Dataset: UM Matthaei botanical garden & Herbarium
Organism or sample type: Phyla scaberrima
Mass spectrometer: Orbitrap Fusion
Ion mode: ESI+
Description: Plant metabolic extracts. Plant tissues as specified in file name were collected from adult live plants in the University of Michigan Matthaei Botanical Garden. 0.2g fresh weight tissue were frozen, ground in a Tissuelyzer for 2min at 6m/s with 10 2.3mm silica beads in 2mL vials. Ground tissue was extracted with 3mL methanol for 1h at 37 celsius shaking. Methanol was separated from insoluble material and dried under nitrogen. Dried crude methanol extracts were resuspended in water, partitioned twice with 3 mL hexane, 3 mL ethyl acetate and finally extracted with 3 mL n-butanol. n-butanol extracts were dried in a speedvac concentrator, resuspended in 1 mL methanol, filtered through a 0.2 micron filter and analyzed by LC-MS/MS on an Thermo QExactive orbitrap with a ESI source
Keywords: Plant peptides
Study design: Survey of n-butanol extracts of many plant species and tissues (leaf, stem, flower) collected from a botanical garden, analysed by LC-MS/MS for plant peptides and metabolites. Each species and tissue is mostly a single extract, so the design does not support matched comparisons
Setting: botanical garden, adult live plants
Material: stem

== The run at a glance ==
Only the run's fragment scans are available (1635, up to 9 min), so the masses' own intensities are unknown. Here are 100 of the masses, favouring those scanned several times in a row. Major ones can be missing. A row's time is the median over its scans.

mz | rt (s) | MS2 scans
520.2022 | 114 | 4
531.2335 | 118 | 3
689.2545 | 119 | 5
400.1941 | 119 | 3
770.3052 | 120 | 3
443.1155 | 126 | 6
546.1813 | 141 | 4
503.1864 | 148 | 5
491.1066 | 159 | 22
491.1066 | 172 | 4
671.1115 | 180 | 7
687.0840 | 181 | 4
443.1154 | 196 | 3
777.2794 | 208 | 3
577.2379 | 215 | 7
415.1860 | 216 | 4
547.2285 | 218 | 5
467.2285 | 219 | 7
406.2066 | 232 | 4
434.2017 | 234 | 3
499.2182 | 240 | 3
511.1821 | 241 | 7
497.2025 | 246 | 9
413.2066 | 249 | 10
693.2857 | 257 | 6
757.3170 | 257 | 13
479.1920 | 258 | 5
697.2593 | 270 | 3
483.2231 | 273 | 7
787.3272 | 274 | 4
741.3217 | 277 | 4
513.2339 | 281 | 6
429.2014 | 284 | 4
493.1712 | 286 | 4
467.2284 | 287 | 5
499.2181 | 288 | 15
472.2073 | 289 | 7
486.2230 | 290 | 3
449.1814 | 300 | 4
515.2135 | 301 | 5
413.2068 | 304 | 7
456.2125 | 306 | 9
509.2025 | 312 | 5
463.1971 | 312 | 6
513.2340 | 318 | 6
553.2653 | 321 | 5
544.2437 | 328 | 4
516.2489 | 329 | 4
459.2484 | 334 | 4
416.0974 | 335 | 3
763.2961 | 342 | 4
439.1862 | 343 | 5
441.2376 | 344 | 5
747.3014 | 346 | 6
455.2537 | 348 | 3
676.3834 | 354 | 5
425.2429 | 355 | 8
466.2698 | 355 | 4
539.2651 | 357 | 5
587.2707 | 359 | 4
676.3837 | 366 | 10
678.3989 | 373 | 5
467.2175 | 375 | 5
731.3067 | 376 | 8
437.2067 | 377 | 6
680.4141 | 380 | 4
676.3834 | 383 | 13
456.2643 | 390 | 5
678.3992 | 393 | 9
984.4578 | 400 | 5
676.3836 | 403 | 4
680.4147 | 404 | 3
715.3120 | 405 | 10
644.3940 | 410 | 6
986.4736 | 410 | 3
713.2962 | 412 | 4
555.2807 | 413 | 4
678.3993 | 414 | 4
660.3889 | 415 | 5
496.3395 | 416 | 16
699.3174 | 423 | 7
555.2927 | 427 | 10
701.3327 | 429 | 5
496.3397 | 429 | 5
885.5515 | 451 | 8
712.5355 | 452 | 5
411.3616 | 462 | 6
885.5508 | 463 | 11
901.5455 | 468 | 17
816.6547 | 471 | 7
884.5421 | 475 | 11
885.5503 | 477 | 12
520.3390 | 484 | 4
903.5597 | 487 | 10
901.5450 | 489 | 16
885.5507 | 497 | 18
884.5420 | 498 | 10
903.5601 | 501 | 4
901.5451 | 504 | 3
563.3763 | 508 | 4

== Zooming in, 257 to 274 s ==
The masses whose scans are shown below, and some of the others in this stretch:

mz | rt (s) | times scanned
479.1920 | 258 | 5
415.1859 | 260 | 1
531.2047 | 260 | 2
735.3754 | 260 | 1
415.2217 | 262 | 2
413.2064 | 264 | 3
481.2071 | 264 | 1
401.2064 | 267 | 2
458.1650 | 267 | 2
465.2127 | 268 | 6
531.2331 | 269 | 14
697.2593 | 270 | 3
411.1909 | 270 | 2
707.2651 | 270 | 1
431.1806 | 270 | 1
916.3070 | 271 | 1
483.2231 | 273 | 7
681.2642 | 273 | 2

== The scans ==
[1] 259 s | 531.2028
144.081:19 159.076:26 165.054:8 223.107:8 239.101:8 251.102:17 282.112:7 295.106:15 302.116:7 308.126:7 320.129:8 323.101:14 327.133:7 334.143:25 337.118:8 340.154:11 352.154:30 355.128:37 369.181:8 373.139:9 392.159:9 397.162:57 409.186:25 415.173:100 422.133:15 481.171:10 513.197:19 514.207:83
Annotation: Ion formula probably C22H36NaO13+. A better scan would help confirm this.

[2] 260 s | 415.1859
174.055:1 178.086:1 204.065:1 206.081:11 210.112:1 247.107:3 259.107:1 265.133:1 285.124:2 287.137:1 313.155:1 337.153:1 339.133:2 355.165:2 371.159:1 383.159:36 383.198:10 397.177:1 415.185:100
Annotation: Ion C22H27N2O6+, likely [M+H]+ of C22H26N2O6; structure open. (p = 0.95).
Assigned peaks:
- 204.065 C11H10NO3+
- 206.081 C11H12NO3+
- 247.107 C13H15N2O3+ (loss of C9H12O3)
- 285.124 C16H17N2O3+ (loss of C6H10O3)
- 339.133 C19H19N2O4+ (loss of C3H8O2)
- 355.165 C20H23N2O4+ (loss of C2H4O2)
- 383.159 C21H23N2O5+ (loss of CH4O)
- 415.185 C22H27N2O6+ (precursor)

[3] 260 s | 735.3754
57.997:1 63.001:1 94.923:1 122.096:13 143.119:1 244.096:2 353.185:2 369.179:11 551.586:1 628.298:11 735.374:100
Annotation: Ion formula C43H51N4O7+; adduct and structure open. (p = 0.94).
Assigned peaks:
- 122.096 C8H12N+
- 244.096 C14H14NO3+
- 353.185 C21H25N2O3+
- 369.179 C18H27NO7+•
- 735.374 C43H51N4O7+ (precursor)

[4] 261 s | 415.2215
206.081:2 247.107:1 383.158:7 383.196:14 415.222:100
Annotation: Ion C23H31N2O5+, likely [M+H]+ of C23H30N2O5; structure open. (p = 0.94).
Assigned peaks:
- 206.081 C11H12NO3+
- 383.196 C22H27N2O4+ (loss of CH4O)
- 415.222 C23H31N2O5+ (precursor)

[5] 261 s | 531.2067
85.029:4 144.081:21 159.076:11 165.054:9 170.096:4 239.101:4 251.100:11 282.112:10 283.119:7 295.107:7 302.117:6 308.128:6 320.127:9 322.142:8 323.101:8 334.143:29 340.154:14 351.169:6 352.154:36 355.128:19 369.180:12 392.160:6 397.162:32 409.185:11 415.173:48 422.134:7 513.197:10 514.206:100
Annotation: Low-mass fragments fit 159.076 C6H11N2O3+, 144.081 C10H10N+.

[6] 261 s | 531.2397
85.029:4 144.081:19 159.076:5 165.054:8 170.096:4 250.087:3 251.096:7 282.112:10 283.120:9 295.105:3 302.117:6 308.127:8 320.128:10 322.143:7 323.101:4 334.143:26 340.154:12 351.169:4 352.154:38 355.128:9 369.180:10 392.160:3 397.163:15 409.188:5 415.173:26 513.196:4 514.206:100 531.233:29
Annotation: Low-mass fragments fit 159.076 C6H11N2O3+, 144.081 C10H10N+.

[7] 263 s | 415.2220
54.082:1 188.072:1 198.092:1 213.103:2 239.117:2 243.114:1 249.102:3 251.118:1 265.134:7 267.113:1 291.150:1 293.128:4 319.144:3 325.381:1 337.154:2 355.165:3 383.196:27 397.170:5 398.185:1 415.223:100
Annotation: Ion C23H31N2O5+, likely [M+H]+ of C23H30N2O5; structure open. A better scan would help confirm this. (p = 0.90).
Assigned peaks:
- 198.092 C13H12NO+
- 213.103 C13H13N2O+
- 239.117 C15H15N2O+ (loss of C8H16O4)
- 251.118 C16H15N2O+ (loss of C7H16O4)
- 265.134 C17H17N2O+ (loss of C6H14O4)
- 267.113 C16H15N2O2+ (loss of C7H16O3)
- 319.144 C20H19N2O2+
- 337.154 C20H21N2O3+
- 355.165 C20H23N2O4+ (loss of C3H8O)
- 383.196 C22H27N2O4+ (loss of CH4O)
- 415.223 C23H31N2O5+ (precursor)
Chance of each structure for C23H30N2O5 [M+H]+:
- 19(S)-Hydroxyconopharyngine, COC(=O)C12CC3CC(C(C)O)C1N(CCc1c2[nH]c2cc(OC)c(OC)cc12)C3 (16%)
- 3-hydroxy-conopharyngine, CCC1CC2CC3(C(=O)OC)c4[nH]c5cc(OC)c(OC)cc5c4CCN(C2O)C13 (3%)
- other (81%)

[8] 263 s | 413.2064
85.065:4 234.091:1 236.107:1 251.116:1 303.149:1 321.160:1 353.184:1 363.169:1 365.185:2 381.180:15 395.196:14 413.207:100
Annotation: Ion C23H29N2O5+, likely [M+H]+ of C23H28N2O5; structure open. (p = 0.96).
Assigned peaks:
- 85.065 C5H9O+
- 234.091 C16H12NO+ (loss of C7H17NO4)
- 236.107 C16H14NO+ (loss of C7H15NO4)
- 303.149 C20H19N2O+
- 321.160 C20H21N2O2+ (loss of C3H8O3)
- 363.169 C22H23N2O3+
- 365.185 C22H25N2O3+ (loss of CH4O2)
- 381.180 C22H25N2O4+ (loss of CH4O)
- 395.196 C23H27N2O4+ (loss of H2O)
- 413.207 C23H29N2O5+ (precursor)

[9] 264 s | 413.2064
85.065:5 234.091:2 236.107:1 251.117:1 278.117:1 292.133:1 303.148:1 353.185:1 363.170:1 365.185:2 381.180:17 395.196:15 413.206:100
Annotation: Ion C23H29N2O5+, likely [M+H]+ of C23H28N2O5; structure open. (p = 0.96).
Assigned peaks:
- 85.065 C5H9O+
- 234.091 C16H12NO+ (loss of C7H17NO4)
- 236.107 C16H14NO+ (loss of C7H15NO4)
- 251.117 C16H15N2O+ (loss of C7H14O4)
- 303.148 C20H19N2O+
- 353.185 C21H25N2O3+ (loss of C2H4O2)
- 363.170 C22H23N2O3+
- 365.185 C22H25N2O3+ (loss of CH4O2)
- 381.180 C22H25N2O4+ (loss of CH4O)
- 395.196 C23H27N2O4+ (loss of H2O)
- 413.206 C23H29N2O5+ (precursor)

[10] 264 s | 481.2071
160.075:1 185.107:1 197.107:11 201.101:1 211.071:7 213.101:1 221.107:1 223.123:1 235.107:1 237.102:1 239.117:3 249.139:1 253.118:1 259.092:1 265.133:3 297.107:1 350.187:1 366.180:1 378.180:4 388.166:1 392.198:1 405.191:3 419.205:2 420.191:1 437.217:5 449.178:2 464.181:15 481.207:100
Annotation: Ion formula probably C24H33O10+. A better scan would help confirm this.

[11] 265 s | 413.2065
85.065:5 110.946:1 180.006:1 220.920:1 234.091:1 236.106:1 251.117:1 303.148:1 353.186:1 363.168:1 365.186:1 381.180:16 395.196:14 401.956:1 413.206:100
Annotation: Ion C23H29N2O5+, likely [M+H]+ of C23H28N2O5; structure open. (p = 0.96).
Assigned peaks:
- 85.065 C5H9O+
- 234.091 C16H12NO+ (loss of C7H17NO4)
- 236.106 C16H14NO+ (loss of C7H15NO4)
- 303.148 C20H19N2O+
- 365.186 C22H25N2O3+ (loss of CH4O2)
- 381.180 C22H25N2O4+ (loss of CH4O)
- 395.196 C23H27N2O4+ (loss of H2O)
- 413.206 C23H29N2O5+ (precursor)

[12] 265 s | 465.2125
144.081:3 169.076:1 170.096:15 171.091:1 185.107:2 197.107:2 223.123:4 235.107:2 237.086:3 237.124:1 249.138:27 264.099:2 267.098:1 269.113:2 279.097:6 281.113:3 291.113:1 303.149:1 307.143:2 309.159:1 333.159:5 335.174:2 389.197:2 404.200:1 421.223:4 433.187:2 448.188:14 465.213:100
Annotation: Ion C25H29N4O5+, likely [M+H]+ of C25H28N4O5; structure open. (p = 0.74).
Assigned peaks:
- 144.081 C10H10N+
- 170.096 C12H12N+
- 171.091 C11H11N2+
- 185.107 C12H13N2+
- 197.107 C13H13N2+
- 223.123 C15H15N2+
- 235.107 C12H15N2O3+
- 237.086 C11H13N2O4+
- 249.138 C17H17N2+
- 267.098 C12H15N2O5+ (loss of C13H14N2)
- 269.113 C12H17N2O5+ (loss of C13H12N2)
- 279.097 C13H15N2O5+ (loss of C12H14N2)
- 281.113 C13H17N2O5+ (loss of C12H12N2)
- 303.149 C20H19N2O+ (loss of C5H10N2O4)
- 307.143 C19H19N2O2+ (loss of C6H10N2O3)
- 333.159 C21H21N2O2+ (loss of C4H8N2O3)
- 335.174 C21H23N2O2+ (loss of C4H6N2O3)
- 389.197 C23H25N4O2+ (loss of C2H4O3)
- 421.223 C24H29N4O3+ (loss of CO2)
- 433.187 C24H25N4O4+ (loss of CH4O)
- 465.213 C25H29N4O5+ (precursor)

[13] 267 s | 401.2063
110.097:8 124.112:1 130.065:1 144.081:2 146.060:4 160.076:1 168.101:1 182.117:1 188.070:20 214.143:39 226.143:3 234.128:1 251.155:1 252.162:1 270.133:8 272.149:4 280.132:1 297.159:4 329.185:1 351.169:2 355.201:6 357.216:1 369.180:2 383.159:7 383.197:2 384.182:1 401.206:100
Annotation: Tentatively CCC1CN2C(C(=O)O)Cc3c([nH]c4ccccc34)C2CC1C(CO)C(=O)OC (C22H28N2O5, [M+H]+). (p = 0.54). Likely class: Corynanthean-type alkaloids.
Assigned peaks:
- 110.097 C7H12N+
- 144.081 C10H10N+
- 146.060 C9H8NO+
- 188.070 C11H10NO2+
- 214.143 C11H20NO3+ (loss of C11H9NO2)
- 226.143 C12H20NO3+ (loss of C10H9NO2)
- 270.133 C13H20NO5+ (loss of C9H9N)
- 272.149 C13H22NO5+ (loss of C9H7N)
- 297.159 C18H21N2O2+ (loss of C4H8O3)
- 351.169 C21H23N2O3+
- 355.201 C21H27N2O3+ (loss of CH2O2)
- 369.180 C21H25N2O4+ (loss of CH4O)
- 401.206 C22H29N2O5+ (precursor)
Chance of each structure for C22H28N2O5 [M+H]+:
- CCC1CN2C(C(=O)O)Cc3c([nH]c4ccccc34)C2CC1C(CO)C(=O)OC (54%)
- other (46%)

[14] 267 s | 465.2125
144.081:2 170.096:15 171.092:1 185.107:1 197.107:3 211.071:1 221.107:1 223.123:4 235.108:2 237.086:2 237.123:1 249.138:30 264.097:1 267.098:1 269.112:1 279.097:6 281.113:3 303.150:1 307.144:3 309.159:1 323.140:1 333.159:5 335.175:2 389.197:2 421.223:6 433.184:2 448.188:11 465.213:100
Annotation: Ion C25H29N4O5+, likely [M+H]+ of C25H28N4O5; structure open. (p = 0.74).
Assigned peaks:
- 144.081 C10H10N+
- 170.096 C12H12N+
- 185.107 C12H13N2+
- 197.107 C13H13N2+
- 223.123 C15H15N2+
- 235.108 C12H15N2O3+
- 237.086 C11H13N2O4+
- 249.138 C17H17N2+
- 269.112 C12H17N2O5+ (loss of C13H12N2)
- 279.097 C13H15N2O5+ (loss of C12H14N2)
- 281.113 C13H17N2O5+ (loss of C12H12N2)
- 307.144 C19H19N2O2+ (loss of C6H10N2O3)
- 333.159 C21H21N2O2+ (loss of C4H8N2O3)
- 335.175 C21H23N2O2+ (loss of C4H6N2O3)
- 389.197 C23H25N4O2+ (loss of C2H4O3)
- 421.223 C24H29N4O3+ (loss of CO2)
- 465.213 C25H29N4O5+ (precursor)

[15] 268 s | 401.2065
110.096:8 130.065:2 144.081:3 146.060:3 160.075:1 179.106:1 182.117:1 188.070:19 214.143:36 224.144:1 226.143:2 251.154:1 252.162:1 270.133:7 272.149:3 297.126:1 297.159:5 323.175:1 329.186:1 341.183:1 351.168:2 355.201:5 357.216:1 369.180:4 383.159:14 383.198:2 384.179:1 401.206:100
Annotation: Tentatively CCC1CN2C(C(=O)O)Cc3c([nH]c4ccccc34)C2CC1C(CO)C(=O)OC (C22H28N2O5, [M+H]+). (p = 0.54). Likely class: Corynanthean-type alkaloids.
Assigned peaks:
- 110.096 C7H12N+
- 130.065 C9H8N+
- 144.081 C10H10N+
- 146.060 C9H8NO+
- 188.070 C11H10NO2+
- 214.143 C11H20NO3+ (loss of C11H9NO2)
- 226.143 C12H20NO3+ (loss of C10H9NO2)
- 270.133 C13H20NO5+ (loss of C9H9N)
- 272.149 C13H22NO5+ (loss of C9H7N)
- 297.159 C18H21N2O2+ (loss of C4H8O3)
- 355.201 C21H27N2O3+ (loss of CH2O2)
- 369.180 C21H25N2O4+ (loss of CH4O)
- 401.206 C22H29N2O5+ (precursor)
Chance of each structure for C22H28N2O5 [M+H]+:
- CCC1CN2C(C(=O)O)Cc3c([nH]c4ccccc34)C2CC1C(CO)C(=O)OC (54%)
- other (46%)

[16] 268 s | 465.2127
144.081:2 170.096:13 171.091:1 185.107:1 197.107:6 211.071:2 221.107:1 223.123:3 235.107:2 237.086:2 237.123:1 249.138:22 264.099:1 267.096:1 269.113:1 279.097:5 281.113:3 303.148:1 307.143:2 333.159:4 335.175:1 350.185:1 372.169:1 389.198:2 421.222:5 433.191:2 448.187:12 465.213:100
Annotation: Ion formula C25H29N4O5+; adduct and structure open. (p = 0.99).
Assigned peaks:
- 144.081 C10H10N+
- 170.096 C12H12N+
- 171.091 C11H11N2+
- 185.107 C12H13N2+
- 197.107 C13H13N2+
- 211.071 C9H11N2O4+
- 223.123 C15H15N2+
- 235.107 C12H15N2O3+
- 237.086 C11H13N2O4+
- 237.123 C12H17N2O3+
- 249.138 C17H17N2+
- 269.113 C12H17N2O5+ (loss of C13H12N2)
- 279.097 C13H15N2O5+ (loss of C12H14N2)
- 281.113 C13H17N2O5+ (loss of C12H12N2)
- 307.143 C19H19N2O2+ (loss of C6H10N2O3)
- 333.159 C21H21N2O2+ (loss of C4H8N2O3)
- 335.175 C21H23N2O2+ (loss of C4H6N2O3)
- 421.222 C24H29N4O3+ (loss of CO2)
- 448.187 C25H26N3O5+ (loss of NH3)
- 465.213 C25H29N4O5+ (precursor)

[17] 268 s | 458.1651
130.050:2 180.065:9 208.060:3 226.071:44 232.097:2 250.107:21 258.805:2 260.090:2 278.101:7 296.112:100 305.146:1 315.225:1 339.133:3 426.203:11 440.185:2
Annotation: Ion C20H28NO11+, likely [M+H]+ of C20H27NO11; structure open. (p = 0.80). Likely class: Carboxylic acids and derivatives.
Assigned peaks:
- 180.065 C9H10NO3+
- 226.071 C10H12NO5+
- 250.107 C13H16NO4+
- 278.101 C14H16NO5+ (loss of C6H12O6)
- 296.112 C14H18NO6+ (loss of C6H10O5)
Chance of each structure for C20H27NO11 [M+H]+:
- C=CC1C(OC2OC(CO)C(O)C(O)C2O)OC=C2C(=O)N3C(C(=O)O)CC(O)C3CC21 (in silico) (13%)
- C=CC1C(OC2OC(CO)C(O)C(O)C2O)OC=C2C(=O)N3C(CC(O)C3C(=O)O)CC21 (in silico) (4%)
- other (83%)

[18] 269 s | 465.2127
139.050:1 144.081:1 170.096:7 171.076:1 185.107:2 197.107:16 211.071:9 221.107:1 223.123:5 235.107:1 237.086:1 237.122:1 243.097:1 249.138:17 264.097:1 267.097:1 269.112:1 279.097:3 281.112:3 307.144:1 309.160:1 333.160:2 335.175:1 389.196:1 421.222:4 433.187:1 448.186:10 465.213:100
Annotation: Ion formula C25H29N4O5+; adduct and structure open. (p = 0.99).
Assigned peaks:
- 144.081 C10H10N+
- 170.096 C12H12N+
- 171.076 C7H11N2O3+
- 185.107 C12H13N2+
- 197.107 C13H13N2+
- 211.071 C9H11N2O4+
- 221.107 C15H13N2+
- 223.123 C15H15N2+
- 235.107 C12H15N2O3+
- 237.086 C11H13N2O4+
- 243.097 C10H15N2O5+
- 249.138 C17H17N2+
- 279.097 C13H15N2O5+ (loss of C12H14N2)
- 281.112 C13H17N2O5+ (loss of C12H12N2)
- 307.144 C19H19N2O2+ (loss of C6H10N2O3)
- 333.160 C21H21N2O2+ (loss of C4H8N2O3)
- 335.175 C21H23N2O2+ (loss of C4H6N2O3)
- 389.196 C23H25N4O2+ (loss of C2H4O3)
- 421.222 C24H29N4O3+ (loss of CO2)
- 433.187 C24H25N4O4+ (loss of CH4O)
- 448.186 C25H26N3O5+ (loss of NH3)
- 465.213 C25H29N4O5+ (precursor)

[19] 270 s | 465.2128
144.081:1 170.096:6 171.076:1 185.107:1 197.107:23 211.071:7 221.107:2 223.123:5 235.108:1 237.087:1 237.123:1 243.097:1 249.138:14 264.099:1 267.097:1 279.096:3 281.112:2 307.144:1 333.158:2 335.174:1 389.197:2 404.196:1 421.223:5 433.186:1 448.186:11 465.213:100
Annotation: Ion formula C25H29N4O5+; adduct and structure open. (p = 0.99).
Assigned peaks:
- 144.081 C10H10N+
- 170.096 C12H12N+
- 171.076 C7H11N2O3+
- 185.107 C12H13N2+
- 197.107 C13H13N2+
- 211.071 C9H11N2O4+
- 221.107 C15H13N2+
- 223.123 C15H15N2+
- 235.108 C12H15N2O3+
- 249.138 C17H17N2+
- 267.097 C12H15N2O5+ (loss of C13H14N2)
- 279.096 C13H15N2O5+ (loss of C12H14N2)
- 281.112 C13H17N2O5+ (loss of C12H12N2)
- 307.144 C19H19N2O2+ (loss of C6H10N2O3)
- 389.197 C23H25N4O2+ (loss of C2H4O3)
- 421.223 C24H29N4O3+ (loss of CO2)
- 433.186 C24H25N4O4+ (loss of CH4O)
- 448.186 C25H26N3O5+ (loss of NH3)
- 465.213 C25H29N4O5+ (precursor)

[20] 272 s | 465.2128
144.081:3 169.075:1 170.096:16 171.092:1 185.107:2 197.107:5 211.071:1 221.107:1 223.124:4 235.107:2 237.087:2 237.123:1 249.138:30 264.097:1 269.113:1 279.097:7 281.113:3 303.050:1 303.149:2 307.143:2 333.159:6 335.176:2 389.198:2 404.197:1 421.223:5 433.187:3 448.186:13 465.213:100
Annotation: Ion formula C25H29N4O5+; adduct and structure open. (p = 0.99).
Assigned peaks:
- 144.081 C10H10N+
- 170.096 C12H12N+
- 185.107 C12H13N2+
- 197.107 C13H13N2+
- 211.071 C9H11N2O4+
- 235.107 C12H15N2O3+
- 237.087 C11H13N2O4+
- 237.123 C12H17N2O3+
- 249.138 C17H17N2+
- 264.097 C12H14N3O4+
- 269.113 C12H17N2O5+ (loss of C13H12N2)
- 279.097 C13H15N2O5+ (loss of C12H14N2)
- 281.113 C13H17N2O5+ (loss of C12H12N2)
- 303.149 C20H19N2O+ (loss of C5H10N2O4)
- 307.143 C19H19N2O2+ (loss of C6H10N2O3)
- 333.159 C21H21N2O2+ (loss of C4H8N2O3)
- 421.223 C24H29N4O3+ (loss of CO2)
- 433.187 C24H25N4O4+ (loss of CH4O)
- 448.186 C25H26N3O5+ (loss of NH3)
- 465.213 C25H29N4O5+ (precursor)

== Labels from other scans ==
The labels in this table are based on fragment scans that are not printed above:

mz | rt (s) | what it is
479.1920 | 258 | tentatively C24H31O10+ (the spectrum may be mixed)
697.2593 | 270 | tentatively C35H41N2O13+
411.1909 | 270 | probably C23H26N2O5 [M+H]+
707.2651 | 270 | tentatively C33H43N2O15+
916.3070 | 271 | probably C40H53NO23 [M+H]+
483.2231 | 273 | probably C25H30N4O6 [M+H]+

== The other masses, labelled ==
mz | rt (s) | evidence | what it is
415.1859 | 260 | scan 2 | probably C22H26N2O6 [M+H]+
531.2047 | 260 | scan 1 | tentatively C22H36NaO13+
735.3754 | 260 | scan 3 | C43H51N4O7+
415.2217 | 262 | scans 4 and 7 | probably C23H30N2O5 [M+H]+
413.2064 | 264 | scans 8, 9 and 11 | probably C23H28N2O5 [M+H]+
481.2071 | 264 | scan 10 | tentatively C24H33O10+
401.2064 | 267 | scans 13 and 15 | tentatively CCC1CN2C(C(=O)O)Cc3c([nH]c4ccccc34)C2CC1C(CO)C(=O)OC, C22H28N2O5 [M+H]+
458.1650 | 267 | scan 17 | probably C20H27NO11 [M+H]+
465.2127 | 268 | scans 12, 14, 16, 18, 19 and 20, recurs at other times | probably C25H28N4O5 [M+H]+ (perhaps background, or a peak's tail)
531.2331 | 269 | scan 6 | not assigned
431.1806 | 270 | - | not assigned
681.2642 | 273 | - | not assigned